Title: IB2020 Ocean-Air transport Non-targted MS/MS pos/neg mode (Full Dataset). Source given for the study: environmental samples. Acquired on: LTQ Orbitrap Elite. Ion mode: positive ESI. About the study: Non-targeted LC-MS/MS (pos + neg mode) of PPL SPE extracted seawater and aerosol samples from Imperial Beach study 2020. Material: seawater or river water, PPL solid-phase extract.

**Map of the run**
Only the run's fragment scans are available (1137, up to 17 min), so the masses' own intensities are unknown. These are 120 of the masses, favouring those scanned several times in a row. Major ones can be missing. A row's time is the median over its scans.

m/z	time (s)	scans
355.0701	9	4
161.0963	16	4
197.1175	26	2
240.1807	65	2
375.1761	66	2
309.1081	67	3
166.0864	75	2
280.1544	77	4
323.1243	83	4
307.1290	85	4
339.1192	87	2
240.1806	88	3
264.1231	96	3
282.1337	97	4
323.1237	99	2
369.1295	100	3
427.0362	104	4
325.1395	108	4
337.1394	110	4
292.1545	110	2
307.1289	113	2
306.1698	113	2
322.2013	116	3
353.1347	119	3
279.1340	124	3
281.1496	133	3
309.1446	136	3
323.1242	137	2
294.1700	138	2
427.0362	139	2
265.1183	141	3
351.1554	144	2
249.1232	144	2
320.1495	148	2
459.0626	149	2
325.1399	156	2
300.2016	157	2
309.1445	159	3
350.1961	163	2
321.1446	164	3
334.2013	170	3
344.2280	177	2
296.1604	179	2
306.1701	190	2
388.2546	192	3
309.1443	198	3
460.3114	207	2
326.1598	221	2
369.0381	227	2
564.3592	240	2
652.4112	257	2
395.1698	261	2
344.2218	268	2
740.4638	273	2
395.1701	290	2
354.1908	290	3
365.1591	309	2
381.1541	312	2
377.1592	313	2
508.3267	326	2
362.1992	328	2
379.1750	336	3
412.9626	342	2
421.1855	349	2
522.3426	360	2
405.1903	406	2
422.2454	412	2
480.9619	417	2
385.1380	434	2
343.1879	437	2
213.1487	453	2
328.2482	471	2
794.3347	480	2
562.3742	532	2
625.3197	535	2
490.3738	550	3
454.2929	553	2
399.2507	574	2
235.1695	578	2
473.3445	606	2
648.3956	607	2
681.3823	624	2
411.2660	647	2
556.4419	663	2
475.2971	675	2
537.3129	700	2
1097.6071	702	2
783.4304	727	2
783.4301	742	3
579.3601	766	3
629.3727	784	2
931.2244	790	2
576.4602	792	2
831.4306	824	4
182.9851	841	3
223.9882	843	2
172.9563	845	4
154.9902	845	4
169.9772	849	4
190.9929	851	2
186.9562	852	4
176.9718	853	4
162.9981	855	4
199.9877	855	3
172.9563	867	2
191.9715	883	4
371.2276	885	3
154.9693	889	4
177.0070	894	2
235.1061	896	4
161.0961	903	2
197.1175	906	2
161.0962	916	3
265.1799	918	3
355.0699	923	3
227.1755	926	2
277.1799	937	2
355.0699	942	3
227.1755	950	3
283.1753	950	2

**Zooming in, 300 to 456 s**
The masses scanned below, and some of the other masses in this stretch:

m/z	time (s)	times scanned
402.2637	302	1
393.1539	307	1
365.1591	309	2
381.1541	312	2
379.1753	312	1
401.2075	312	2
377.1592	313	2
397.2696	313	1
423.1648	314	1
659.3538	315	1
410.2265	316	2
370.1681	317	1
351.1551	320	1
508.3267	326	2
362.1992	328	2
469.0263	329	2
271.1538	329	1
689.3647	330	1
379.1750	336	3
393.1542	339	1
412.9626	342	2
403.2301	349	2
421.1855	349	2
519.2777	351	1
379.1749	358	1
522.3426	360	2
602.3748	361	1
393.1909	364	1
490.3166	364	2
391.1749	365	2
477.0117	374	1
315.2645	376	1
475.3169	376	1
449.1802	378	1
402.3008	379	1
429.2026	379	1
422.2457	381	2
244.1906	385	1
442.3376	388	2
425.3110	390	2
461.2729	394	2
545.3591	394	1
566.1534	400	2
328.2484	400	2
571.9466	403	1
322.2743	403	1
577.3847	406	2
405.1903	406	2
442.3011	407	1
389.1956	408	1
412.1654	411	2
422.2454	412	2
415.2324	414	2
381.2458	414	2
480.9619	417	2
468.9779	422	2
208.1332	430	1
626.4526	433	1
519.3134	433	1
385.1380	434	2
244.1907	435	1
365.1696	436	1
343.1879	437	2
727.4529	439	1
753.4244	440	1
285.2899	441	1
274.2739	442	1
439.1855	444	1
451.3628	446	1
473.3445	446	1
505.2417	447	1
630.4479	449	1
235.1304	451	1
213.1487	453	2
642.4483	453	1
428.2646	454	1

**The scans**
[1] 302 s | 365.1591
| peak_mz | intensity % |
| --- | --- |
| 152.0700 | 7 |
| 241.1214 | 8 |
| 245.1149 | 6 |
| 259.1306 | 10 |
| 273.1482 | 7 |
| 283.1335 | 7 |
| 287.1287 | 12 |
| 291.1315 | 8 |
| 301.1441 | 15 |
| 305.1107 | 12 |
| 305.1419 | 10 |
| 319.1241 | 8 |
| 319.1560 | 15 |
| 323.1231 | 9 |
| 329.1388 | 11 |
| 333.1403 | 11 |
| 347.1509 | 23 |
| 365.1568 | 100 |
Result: The ion is C19H25O7+. A better scan would help confirm this.

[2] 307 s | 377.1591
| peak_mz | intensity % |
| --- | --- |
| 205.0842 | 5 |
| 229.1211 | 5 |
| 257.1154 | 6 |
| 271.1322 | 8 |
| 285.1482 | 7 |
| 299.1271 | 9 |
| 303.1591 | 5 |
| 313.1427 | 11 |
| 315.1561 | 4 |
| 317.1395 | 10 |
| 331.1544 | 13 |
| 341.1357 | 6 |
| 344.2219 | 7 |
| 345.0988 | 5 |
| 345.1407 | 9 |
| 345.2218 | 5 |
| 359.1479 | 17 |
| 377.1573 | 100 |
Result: Likely formula C20H24O7 ([M+H]+, ion C20H25O7+). (p = 0.79).
Peak assignments: m/z 205.0842 C12H13O3+ (loss of C8H12O4); m/z 229.1211 C15H17O2+ (loss of C5H8O5); m/z 257.1154 C16H17O3+ (loss of C4H8O4); m/z 271.1322 C17H19O3+ (loss of C3H6O4); m/z 285.1482 C18H21O3+ (loss of C2H4O4); m/z 299.1271 C18H19O4+ (loss of C2H6O3); m/z 313.1427 C19H21O4+ (loss of CH2O2 + H2O); m/z 359.1479 C20H23O6+ (loss of H2O); m/z 377.1573 precursor

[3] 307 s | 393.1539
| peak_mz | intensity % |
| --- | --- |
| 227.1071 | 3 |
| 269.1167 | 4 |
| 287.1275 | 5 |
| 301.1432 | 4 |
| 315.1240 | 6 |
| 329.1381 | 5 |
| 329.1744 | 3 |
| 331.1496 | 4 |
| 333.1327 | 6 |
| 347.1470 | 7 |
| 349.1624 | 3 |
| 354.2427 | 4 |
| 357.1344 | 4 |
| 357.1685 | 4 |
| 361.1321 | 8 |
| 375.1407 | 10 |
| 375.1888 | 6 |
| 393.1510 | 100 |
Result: Ion formula probably C20H25O8+.

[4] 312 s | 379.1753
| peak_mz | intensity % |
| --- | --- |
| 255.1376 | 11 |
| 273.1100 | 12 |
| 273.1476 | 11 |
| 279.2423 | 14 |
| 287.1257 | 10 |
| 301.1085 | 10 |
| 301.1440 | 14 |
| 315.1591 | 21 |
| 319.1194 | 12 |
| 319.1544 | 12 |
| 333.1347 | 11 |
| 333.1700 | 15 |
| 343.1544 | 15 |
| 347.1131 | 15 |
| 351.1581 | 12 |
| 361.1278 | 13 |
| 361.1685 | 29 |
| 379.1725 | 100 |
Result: The ion is C20H27O7+. A better scan would help confirm this.

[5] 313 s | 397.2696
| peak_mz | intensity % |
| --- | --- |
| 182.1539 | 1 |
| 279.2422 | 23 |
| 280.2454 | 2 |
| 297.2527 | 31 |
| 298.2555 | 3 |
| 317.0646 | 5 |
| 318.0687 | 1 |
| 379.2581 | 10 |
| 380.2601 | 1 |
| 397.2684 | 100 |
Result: Ion formula probably C21H37N2O5+. (p = 0.57).
Peak assignments: m/z 279.2422 C17H31N2O+ (loss of C4H6O4); m/z 297.2527 C17H33N2O2+ (loss of C4H4O3); m/z 379.2581 C21H35N2O4+ (loss of H2O); m/z 397.2684 precursor

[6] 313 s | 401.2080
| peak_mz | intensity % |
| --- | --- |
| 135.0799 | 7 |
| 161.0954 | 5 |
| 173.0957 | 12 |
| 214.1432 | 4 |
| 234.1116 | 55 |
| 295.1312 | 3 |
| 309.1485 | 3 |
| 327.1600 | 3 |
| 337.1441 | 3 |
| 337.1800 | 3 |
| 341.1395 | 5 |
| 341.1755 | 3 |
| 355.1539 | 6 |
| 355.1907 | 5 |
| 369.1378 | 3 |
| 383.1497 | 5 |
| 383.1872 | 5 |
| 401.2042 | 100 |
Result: Likely formula C22H28N2O5 ([M+H]+, ion C22H29N2O5+). A better scan would help confirm this. (p = 0.82).
Ranked candidates for C22H28N2O5 [M+H]+: CC(Cc1ccc(OCC2CNC(=O)O2)cc1)NCC(O)COc1ccccc1 (in silico): 16%; not listed: 84%
Peak assignments: m/z 135.0799 C9H11O+; m/z 161.0954 C11H13O+; m/z 173.0957 C12H13O+; m/z 214.1432 C11H20NO3+ (loss of C11H9NO2); m/z 234.1116 C13H16NO3+ (loss of C9H13NO2); m/z 295.1312 C19H19O3+ (loss of C3H10N2O2); m/z 401.2042 precursor

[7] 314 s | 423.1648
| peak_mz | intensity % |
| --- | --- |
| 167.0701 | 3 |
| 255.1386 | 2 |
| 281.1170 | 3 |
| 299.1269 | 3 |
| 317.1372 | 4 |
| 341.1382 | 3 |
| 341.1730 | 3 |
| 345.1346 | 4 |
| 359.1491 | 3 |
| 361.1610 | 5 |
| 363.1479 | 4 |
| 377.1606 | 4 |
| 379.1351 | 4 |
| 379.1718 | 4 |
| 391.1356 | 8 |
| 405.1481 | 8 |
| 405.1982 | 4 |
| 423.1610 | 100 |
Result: The ion is C21H27O9+.

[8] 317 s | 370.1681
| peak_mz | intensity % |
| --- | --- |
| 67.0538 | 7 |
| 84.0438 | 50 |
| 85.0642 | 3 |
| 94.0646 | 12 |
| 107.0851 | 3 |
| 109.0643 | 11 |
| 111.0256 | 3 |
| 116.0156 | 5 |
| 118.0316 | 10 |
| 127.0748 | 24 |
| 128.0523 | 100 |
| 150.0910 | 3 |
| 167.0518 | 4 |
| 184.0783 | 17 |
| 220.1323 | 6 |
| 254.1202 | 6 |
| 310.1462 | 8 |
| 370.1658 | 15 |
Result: Likely formula C18H27NO5S ([M+H]+, ion C18H28NO5S+). (p = 0.84).
Peak assignments: m/z 67.0538 C5H7+; m/z 84.0438 C4H6NO+; m/z 94.0646 C6H8N+; m/z 109.0643 C7H9O+; m/z 116.0156 C4H6NOS+; m/z 118.0316 C4H8NOS+; m/z 127.0748 C7H11O2+; m/z 128.0523 C6H10NS+; m/z 167.0518 C9H11OS+; m/z 184.0783 C9H14NOS+ (loss of C9H14O4); m/z 220.1323 C13H18NO2+ (loss of C5H10O3S); m/z 254.1202 C13H20NO2S+ (loss of C5H8O3); m/z 310.1462 C16H24NO3S+ (loss of C2H4O2); m/z 370.1658 precursor

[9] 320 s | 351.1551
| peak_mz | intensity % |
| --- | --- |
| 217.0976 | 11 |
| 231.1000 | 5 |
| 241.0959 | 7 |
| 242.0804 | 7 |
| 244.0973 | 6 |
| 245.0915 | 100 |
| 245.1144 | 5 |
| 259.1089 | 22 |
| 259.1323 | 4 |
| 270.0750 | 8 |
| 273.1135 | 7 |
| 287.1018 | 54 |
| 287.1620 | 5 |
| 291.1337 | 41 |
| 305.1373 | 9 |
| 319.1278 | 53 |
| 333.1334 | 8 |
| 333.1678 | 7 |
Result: Likely formula C17H22N2O6 ([M+H]+, ion C17H23N2O6+). (p = 0.86).
Peak assignments: m/z 231.1000 C14H15O3+ (loss of C3H8N2O3); m/z 241.0959 C14H13N2O2+; m/z 242.0804 C14H12NO3+; m/z 245.0915 C13H13N2O3+ (loss of C4H10O3); m/z 259.1323 C16H19O3+ (loss of CH4N2O3); m/z 270.0750 C15H12NO4+; m/z 287.1018 C15H15N2O4+; m/z 291.1337 C15H19N2O4+ (loss of C2H4O2); m/z 319.1278 C16H19N2O5+ (loss of CH4O)

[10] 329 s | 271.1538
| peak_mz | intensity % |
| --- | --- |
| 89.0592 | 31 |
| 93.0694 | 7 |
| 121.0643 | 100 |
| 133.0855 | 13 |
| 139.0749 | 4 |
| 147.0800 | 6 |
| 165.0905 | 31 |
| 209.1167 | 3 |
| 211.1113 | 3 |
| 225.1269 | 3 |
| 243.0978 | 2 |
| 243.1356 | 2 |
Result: Likely 2-[2-[2-(2-phenoxyethoxy)ethoxy]ethoxy]ethanol, OCCOCCOCCOCCOc1ccccc1 (C14H22O5, [M+H]+). (p = 0.76).
Ranked candidates for C14H22O5 [M+H]+: 2-[2-[2-(2-phenoxyethoxy)ethoxy]ethoxy]ethanol, OCCOCCOCCOCCOc1ccccc1: 76%; not listed: 24%
Peak assignments: m/z 89.0592 C4H9O2+ (*CCOCCO); m/z 93.0694 C7H9+ (loss of C7H14O5); m/z 121.0643 C8H9O+ (*CCOc1ccccc1); m/z 133.0855 C6H13O3+ (*CCOCCOCCO); m/z 139.0749 C8H11O2+ (*OCCOc1ccccc1); m/z 147.0800 C10H11O+; m/z 165.0905 C10H13O2+ (*CCOCCOc1ccccc1)

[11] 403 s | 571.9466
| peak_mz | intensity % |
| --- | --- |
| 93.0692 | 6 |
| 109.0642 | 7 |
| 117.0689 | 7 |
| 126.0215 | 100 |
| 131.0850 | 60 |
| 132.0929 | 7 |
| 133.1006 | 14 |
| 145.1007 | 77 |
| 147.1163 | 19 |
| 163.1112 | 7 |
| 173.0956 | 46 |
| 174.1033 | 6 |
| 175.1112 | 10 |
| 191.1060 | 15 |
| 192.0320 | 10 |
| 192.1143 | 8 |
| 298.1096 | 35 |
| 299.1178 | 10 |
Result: Low-mass fragments fit 163.1112 C11H15O+, 147.1163 C11H15+, 145.1007 C11H13+, 133.1006 C10H13+, 131.0850 C10H11+, 117.0689 C9H9+, 109.0642 C7H9O+, 93.0692 C7H9+.

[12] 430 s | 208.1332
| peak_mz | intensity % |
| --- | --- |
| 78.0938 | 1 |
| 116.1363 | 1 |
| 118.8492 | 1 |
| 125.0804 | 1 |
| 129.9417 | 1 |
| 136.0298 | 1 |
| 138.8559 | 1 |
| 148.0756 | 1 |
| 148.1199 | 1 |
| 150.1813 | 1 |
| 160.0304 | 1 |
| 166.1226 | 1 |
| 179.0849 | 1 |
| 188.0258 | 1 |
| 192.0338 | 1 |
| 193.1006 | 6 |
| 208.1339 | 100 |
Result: Ion formula probably C12H18NO2+.

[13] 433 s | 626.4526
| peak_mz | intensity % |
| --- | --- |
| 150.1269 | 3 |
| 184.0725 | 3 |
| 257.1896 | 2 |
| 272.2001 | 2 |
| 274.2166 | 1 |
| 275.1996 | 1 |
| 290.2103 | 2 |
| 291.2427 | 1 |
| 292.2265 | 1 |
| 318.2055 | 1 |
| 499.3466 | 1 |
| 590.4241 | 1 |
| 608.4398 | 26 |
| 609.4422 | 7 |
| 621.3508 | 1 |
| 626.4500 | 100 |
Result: Ion formula probably C37H60N3O5+. (p = 0.69).
Peak assignments: m/z 150.1269 C10H16N+; m/z 257.1896 C18H25O+; m/z 272.2001 C18H26NO+; m/z 290.2103 C18H28NO2+; m/z 608.4398 C37H58N3O4+ (loss of H2O); m/z 626.4500 precursor

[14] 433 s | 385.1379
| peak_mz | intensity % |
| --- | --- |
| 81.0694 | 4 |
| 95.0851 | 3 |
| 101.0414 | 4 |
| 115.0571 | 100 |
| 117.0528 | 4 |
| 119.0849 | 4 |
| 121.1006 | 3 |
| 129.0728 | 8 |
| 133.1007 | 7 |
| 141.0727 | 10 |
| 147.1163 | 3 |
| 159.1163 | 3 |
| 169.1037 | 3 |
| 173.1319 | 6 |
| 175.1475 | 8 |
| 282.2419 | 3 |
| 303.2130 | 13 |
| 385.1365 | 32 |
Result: Low-mass fragments fit 173.1319 C13H17+, 133.1007 C10H13+.

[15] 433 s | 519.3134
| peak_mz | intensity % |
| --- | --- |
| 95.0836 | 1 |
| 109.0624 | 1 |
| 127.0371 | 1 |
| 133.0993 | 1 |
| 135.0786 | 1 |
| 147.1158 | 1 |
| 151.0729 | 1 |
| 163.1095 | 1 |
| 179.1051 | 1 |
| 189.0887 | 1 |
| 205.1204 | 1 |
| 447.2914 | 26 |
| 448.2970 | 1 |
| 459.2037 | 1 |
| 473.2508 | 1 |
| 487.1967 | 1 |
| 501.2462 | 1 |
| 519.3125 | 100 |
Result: Likely formula C24H48O10 ([M+Na]+, ion C24H48NaO10+). (p = 0.91). Class: Carboxylic acids and derivatives. A better scan would help confirm this.
Ranked candidates for C24H48O10 [M+Na]+: CCCCCCCOCCOCCOCCOCCOCCOCCOCCOCCC(=O)O: 35%; CC(O)COC(C)COC(C)COC(C)COC(C)COC(C)COC(C)COCCC(=O)O: 5%; not listed: 60%
Peak assignments: m/z 447.2914 C21H44NaO8+ (loss of C3H4O2); m/z 519.3125 precursor

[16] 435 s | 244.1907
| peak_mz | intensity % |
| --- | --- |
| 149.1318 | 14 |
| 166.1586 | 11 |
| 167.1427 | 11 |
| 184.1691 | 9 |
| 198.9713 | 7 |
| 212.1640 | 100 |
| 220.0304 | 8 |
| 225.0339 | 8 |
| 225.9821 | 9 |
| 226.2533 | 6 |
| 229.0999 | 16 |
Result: Likely formula C13H25NO3 ([M+H]+, ion C13H26NO3+). (p = 0.86).
Peak assignments: m/z 149.1318 C11H17+; m/z 166.1586 C11H20N+ (loss of C2H6O3); m/z 167.1427 C11H19O+ (loss of C2H7NO2); m/z 184.1691 C11H22NO+ (loss of C2H4O2); m/z 212.1640 C12H22NO2+ (loss of CH4O)

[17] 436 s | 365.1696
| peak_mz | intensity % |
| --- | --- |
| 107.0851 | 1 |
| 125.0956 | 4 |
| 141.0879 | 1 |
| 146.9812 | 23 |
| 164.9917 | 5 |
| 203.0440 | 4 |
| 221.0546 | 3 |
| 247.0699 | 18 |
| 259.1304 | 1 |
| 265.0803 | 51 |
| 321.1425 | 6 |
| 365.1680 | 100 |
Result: Likely bis(2-butoxyethyl) 2-hydroxyethyl phosphate, CCCCOCCOP(=O)(OCCO)OCCOCCCC (C14H31O7P, [M+Na]+). (p = 0.73).
Ranked candidates for C14H31O7P [M+Na]+: bis(2-butoxyethyl) 2-hydroxyethyl phosphate, CCCCOCCOP(=O)(OCCO)OCCOCCCC: 73%; not listed: 27%
Peak assignments: m/z 125.0956 C8H13O+; m/z 146.9812 C2H5NaO4P+; m/z 164.9917 C2H7NaO5P+; m/z 203.0440 C6H13NaO4P+ (loss of C8H18O3); m/z 221.0546 C6H15NaO5P+ (loss of C8H16O2); m/z 247.0699 C8H17NaO5P+ (loss of C6H14O2); m/z 265.0803 C8H19NaO6P+ (loss of C6H12O); m/z 321.1425 C12H27NaO6P+ (loss of C2H4O); m/z 365.1680 precursor

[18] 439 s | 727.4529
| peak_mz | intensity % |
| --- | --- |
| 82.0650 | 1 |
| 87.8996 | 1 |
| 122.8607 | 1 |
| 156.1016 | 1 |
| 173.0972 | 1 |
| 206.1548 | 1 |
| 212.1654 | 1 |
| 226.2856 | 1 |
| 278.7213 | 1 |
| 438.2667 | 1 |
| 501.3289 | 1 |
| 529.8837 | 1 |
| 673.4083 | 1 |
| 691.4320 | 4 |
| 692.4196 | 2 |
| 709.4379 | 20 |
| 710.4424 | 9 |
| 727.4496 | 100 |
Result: Likely formula C41H62N2O9 ([M+H]+, ion C41H63N2O9+). (p = 0.75).
Peak assignments: m/z 82.0650 C5H8N+; m/z 709.4379 C41H61N2O8+ (loss of H2O); m/z 727.4496 precursor

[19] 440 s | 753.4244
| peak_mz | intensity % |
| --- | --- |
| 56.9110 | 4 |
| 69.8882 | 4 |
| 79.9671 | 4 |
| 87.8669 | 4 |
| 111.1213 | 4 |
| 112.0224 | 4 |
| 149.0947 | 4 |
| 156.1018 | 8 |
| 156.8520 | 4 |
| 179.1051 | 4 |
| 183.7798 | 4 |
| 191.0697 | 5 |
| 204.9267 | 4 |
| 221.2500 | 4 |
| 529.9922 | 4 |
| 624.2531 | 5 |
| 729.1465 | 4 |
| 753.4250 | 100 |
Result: Ion formula probably C34H66NaO16+. This ion alone may not settle the call.

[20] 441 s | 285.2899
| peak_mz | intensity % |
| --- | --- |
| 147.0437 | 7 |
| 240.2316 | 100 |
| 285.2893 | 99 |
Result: Tentatively N-[3-(Dimethylamino)propyl]dodecanamide, CCCCCCCCCCCC(=O)NCCCN(C)C or a related isomer (C17H36N2O, [M+H]+). (p = 0.66). Class: Fatty Acyls.
Peak assignments: m/z 240.2316 C15H30NO+ (loss of C2H7N); m/z 285.2893 precursor

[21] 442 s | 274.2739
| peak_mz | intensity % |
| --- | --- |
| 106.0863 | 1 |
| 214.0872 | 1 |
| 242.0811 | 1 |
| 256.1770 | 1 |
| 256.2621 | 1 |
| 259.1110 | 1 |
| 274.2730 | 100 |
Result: The ion is C16H36NO2+.

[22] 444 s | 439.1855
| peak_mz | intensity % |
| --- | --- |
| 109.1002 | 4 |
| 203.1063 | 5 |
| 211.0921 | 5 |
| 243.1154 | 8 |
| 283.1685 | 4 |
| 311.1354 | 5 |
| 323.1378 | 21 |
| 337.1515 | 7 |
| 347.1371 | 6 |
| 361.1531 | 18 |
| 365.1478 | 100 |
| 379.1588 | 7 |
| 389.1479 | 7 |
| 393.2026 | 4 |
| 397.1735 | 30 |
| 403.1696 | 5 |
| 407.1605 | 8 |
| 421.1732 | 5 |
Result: Likely formula C24H26N2O6 ([M+H]+, ion C24H27N2O6+). (p = 0.84).
Peak assignments: m/z 109.1002 C8H13+; m/z 203.1063 C13H15O2+; m/z 211.0921 C6H15N2O6+; m/z 243.1154 C19H15+ (loss of C5H12N2O6); m/z 283.1685 C19H23O2+ (loss of C5H4N2O4); m/z 323.1378 C19H19N2O3+ (loss of C5H8O3); m/z 347.1371 C21H19N2O3+ (loss of C3H8O3); m/z 361.1531 C22H21N2O3+ (loss of C2H6O3); m/z 365.1478 C21H21N2O4+ (loss of C3H6O2); m/z 389.1479 C23H21N2O4+; m/z 397.1735 C22H25N2O5+ (loss of C2H2O); m/z 421.1732 C24H25N2O5+ (loss of H2O)

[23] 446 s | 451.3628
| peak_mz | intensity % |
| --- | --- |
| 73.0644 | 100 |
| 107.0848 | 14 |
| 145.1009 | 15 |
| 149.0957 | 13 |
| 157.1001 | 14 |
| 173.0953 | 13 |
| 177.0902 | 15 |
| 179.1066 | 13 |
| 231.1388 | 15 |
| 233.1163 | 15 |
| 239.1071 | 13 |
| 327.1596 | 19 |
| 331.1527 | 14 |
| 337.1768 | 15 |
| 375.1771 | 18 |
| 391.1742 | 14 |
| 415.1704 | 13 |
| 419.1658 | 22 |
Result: The ion is C24H51O7+. A better scan would help confirm this.

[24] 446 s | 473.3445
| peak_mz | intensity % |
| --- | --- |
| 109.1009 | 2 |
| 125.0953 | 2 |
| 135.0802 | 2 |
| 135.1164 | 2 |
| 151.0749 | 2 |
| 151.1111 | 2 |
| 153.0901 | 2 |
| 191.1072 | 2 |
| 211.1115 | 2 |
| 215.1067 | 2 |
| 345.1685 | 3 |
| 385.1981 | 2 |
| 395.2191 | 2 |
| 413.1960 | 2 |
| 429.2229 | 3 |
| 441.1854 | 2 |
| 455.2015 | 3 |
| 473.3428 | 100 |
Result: The ion is C24H50NaO7+. This ion alone may not settle the call.

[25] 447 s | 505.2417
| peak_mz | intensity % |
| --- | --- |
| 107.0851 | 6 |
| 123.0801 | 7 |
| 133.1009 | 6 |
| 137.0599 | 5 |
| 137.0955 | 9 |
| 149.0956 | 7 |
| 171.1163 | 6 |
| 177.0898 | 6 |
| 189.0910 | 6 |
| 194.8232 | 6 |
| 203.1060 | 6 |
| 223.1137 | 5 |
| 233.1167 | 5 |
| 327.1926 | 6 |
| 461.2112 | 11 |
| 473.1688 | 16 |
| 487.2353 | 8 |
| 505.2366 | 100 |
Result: Ion formula probably C25H38NaO9+. A better scan would help confirm this. (p = 0.78).
Peak assignments: m/z 107.0851 C8H11+; m/z 123.0801 C8H11O+; m/z 133.1009 C10H13+; m/z 137.0599 C8H9O2+; m/z 137.0955 C9H13O+; m/z 149.0956 C10H13O+; m/z 171.1163 C13H15+; m/z 177.0898 C11H13O2+; m/z 189.0910 C12H13O2+; m/z 203.1060 C13H15O2+; m/z 233.1167 C14H17O3+; m/z 327.1926 C19H28NaO3+ (loss of C6H10O6); m/z 505.2366 precursor

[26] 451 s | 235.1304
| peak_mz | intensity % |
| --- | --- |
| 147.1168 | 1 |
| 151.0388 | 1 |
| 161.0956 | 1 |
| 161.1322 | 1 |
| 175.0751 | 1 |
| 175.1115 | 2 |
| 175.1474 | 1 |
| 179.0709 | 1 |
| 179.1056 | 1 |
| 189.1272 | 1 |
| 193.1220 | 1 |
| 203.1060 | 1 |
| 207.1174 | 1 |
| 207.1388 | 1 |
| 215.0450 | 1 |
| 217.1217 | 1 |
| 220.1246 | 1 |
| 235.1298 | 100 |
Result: Ion formula probably C12H20NaO3+.

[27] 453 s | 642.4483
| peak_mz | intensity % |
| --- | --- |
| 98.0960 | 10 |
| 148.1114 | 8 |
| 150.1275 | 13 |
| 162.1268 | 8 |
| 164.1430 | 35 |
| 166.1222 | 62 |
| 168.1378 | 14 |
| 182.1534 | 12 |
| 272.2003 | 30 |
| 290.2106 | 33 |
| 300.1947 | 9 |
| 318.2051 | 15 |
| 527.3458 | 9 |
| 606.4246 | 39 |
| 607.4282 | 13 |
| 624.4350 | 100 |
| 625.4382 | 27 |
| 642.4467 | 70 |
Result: Likely formula C37H59N3O6 ([M+H]+, ion C37H60N3O6+). (p = 0.70).
Peak assignments: m/z 98.0960 C6H12N+; m/z 148.1114 C10H14N+; m/z 150.1275 C10H16N+; m/z 162.1268 C11H16N+; m/z 164.1430 C11H18N+; m/z 166.1222 C10H16NO+; m/z 168.1378 C10H18NO+; m/z 182.1534 C11H20NO+; m/z 272.2003 C18H26NO+; m/z 290.2106 C18H28NO2+; m/z 300.1947 C19H26NO2+; m/z 318.2051 C19H28NO3+; m/z 527.3458 C31H47N2O5+ (loss of C6H13NO); m/z 606.4246 C37H56N3O4+ (loss of 2 H2O); m/z 624.4350 C37H58N3O5+ (loss of H2O); m/z 642.4467 precursor

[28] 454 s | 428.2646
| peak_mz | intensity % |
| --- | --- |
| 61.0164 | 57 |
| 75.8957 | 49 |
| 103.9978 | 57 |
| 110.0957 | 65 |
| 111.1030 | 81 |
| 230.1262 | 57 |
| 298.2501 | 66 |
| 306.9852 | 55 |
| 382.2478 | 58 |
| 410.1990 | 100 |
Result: Ion formula probably C22H38NO7+. A better scan would help confirm this.

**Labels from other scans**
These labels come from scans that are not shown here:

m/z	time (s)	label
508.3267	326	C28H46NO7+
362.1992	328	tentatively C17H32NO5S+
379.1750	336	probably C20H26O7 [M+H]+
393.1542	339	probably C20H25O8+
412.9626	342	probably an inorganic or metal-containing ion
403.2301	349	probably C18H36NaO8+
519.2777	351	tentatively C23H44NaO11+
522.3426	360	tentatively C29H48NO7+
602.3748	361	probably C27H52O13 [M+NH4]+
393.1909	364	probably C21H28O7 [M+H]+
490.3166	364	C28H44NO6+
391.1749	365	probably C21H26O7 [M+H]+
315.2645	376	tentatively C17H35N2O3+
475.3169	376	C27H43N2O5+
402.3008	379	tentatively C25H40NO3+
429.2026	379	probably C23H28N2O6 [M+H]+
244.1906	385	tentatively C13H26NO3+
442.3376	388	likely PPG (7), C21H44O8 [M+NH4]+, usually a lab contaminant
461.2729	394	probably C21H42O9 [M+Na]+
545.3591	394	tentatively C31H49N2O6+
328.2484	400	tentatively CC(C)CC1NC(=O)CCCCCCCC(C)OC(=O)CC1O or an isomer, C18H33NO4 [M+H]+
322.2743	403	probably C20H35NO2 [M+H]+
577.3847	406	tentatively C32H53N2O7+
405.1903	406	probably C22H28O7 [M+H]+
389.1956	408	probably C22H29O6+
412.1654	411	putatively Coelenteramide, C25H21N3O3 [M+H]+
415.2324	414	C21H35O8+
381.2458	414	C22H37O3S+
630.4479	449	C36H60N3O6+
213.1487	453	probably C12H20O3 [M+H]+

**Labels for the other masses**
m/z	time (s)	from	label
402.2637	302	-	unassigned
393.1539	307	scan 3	tentatively C20H25O8+
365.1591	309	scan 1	probably C19H25O7+
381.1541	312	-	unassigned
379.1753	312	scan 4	probably C20H27O7+
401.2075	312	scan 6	probably C22H28N2O5 [M+H]+
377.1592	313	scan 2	probably C20H24O7 [M+H]+
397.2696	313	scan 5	tentatively C21H37N2O5+
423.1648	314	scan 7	probably C21H27O9+
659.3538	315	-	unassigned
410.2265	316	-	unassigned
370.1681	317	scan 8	probably C18H27NO5S [M+H]+
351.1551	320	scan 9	probably C17H22N2O6 [M+H]+
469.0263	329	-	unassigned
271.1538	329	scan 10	likely 2-[2-[2-(2-phenoxyethoxy)ethoxy]ethoxy]ethanol, C14H22O5 [M+H]+, usually a lab contaminant
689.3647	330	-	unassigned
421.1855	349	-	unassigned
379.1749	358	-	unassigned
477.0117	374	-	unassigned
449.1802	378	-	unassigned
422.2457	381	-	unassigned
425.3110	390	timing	probably [M+H]+ of the molecule that gives 442.3376 (likely PPG (7)), usually a lab contaminant
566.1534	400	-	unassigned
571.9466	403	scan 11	unassigned
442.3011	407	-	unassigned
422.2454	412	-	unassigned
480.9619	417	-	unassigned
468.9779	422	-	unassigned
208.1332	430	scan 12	tentatively C12H18NO2+
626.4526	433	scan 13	tentatively C37H60N3O5+
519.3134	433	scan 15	probably C24H48O10 [M+Na]+
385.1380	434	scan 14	unassigned
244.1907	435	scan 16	probably C13H25NO3 [M+H]+
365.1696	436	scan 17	likely bis(2-butoxyethyl) 2-hydroxyethyl phosphate, C14H31O7P [M+Na]+, usually a lab contaminant
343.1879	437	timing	probably [M+H]+ of the molecule that gives 365.1696 (likely bis(2-butoxyethyl) 2-hydroxyethyl phosphate), usually a lab contaminant
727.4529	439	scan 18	probably C41H62N2O9 [M+H]+
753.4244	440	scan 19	tentatively C34H66NaO16+
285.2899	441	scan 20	tentatively N-[3-(Dimethylamino)propyl]dodecanamide or an isomer, C17H36N2O [M+H]+, usually a lab contaminant
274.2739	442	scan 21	probably C16H36NO2+
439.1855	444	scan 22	probably C24H26N2O6 [M+H]+
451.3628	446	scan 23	probably C24H51O7+
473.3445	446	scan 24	probably C24H50NaO7+
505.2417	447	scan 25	tentatively C25H38NaO9+
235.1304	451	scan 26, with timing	probably [M+Na]+ of the molecule that gives 213.1487 (C12H20O3)
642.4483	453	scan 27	probably C37H59N3O6 [M+H]+
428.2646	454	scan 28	tentatively C22H38NO7+

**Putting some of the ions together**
- At 388 s, 2 masses probably come from one molecule, likely PPG (7) (C21H44O8), usually a lab contaminant: 442.3376 [M+NH4]+ and 425.3110 [M+H]+.
- At 436 s, 2 masses probably come from one molecule, likely bis(2-butoxyethyl) 2-hydroxyethyl phosphate (C14H31O7P), usually a lab contaminant: 365.1696 [M+Na]+ and 343.1879 [M+H]+.
- At 453 s, 2 masses probably come from one molecule, C12H20O3: 213.1487 [M+H]+ and 235.1304 [M+Na]+.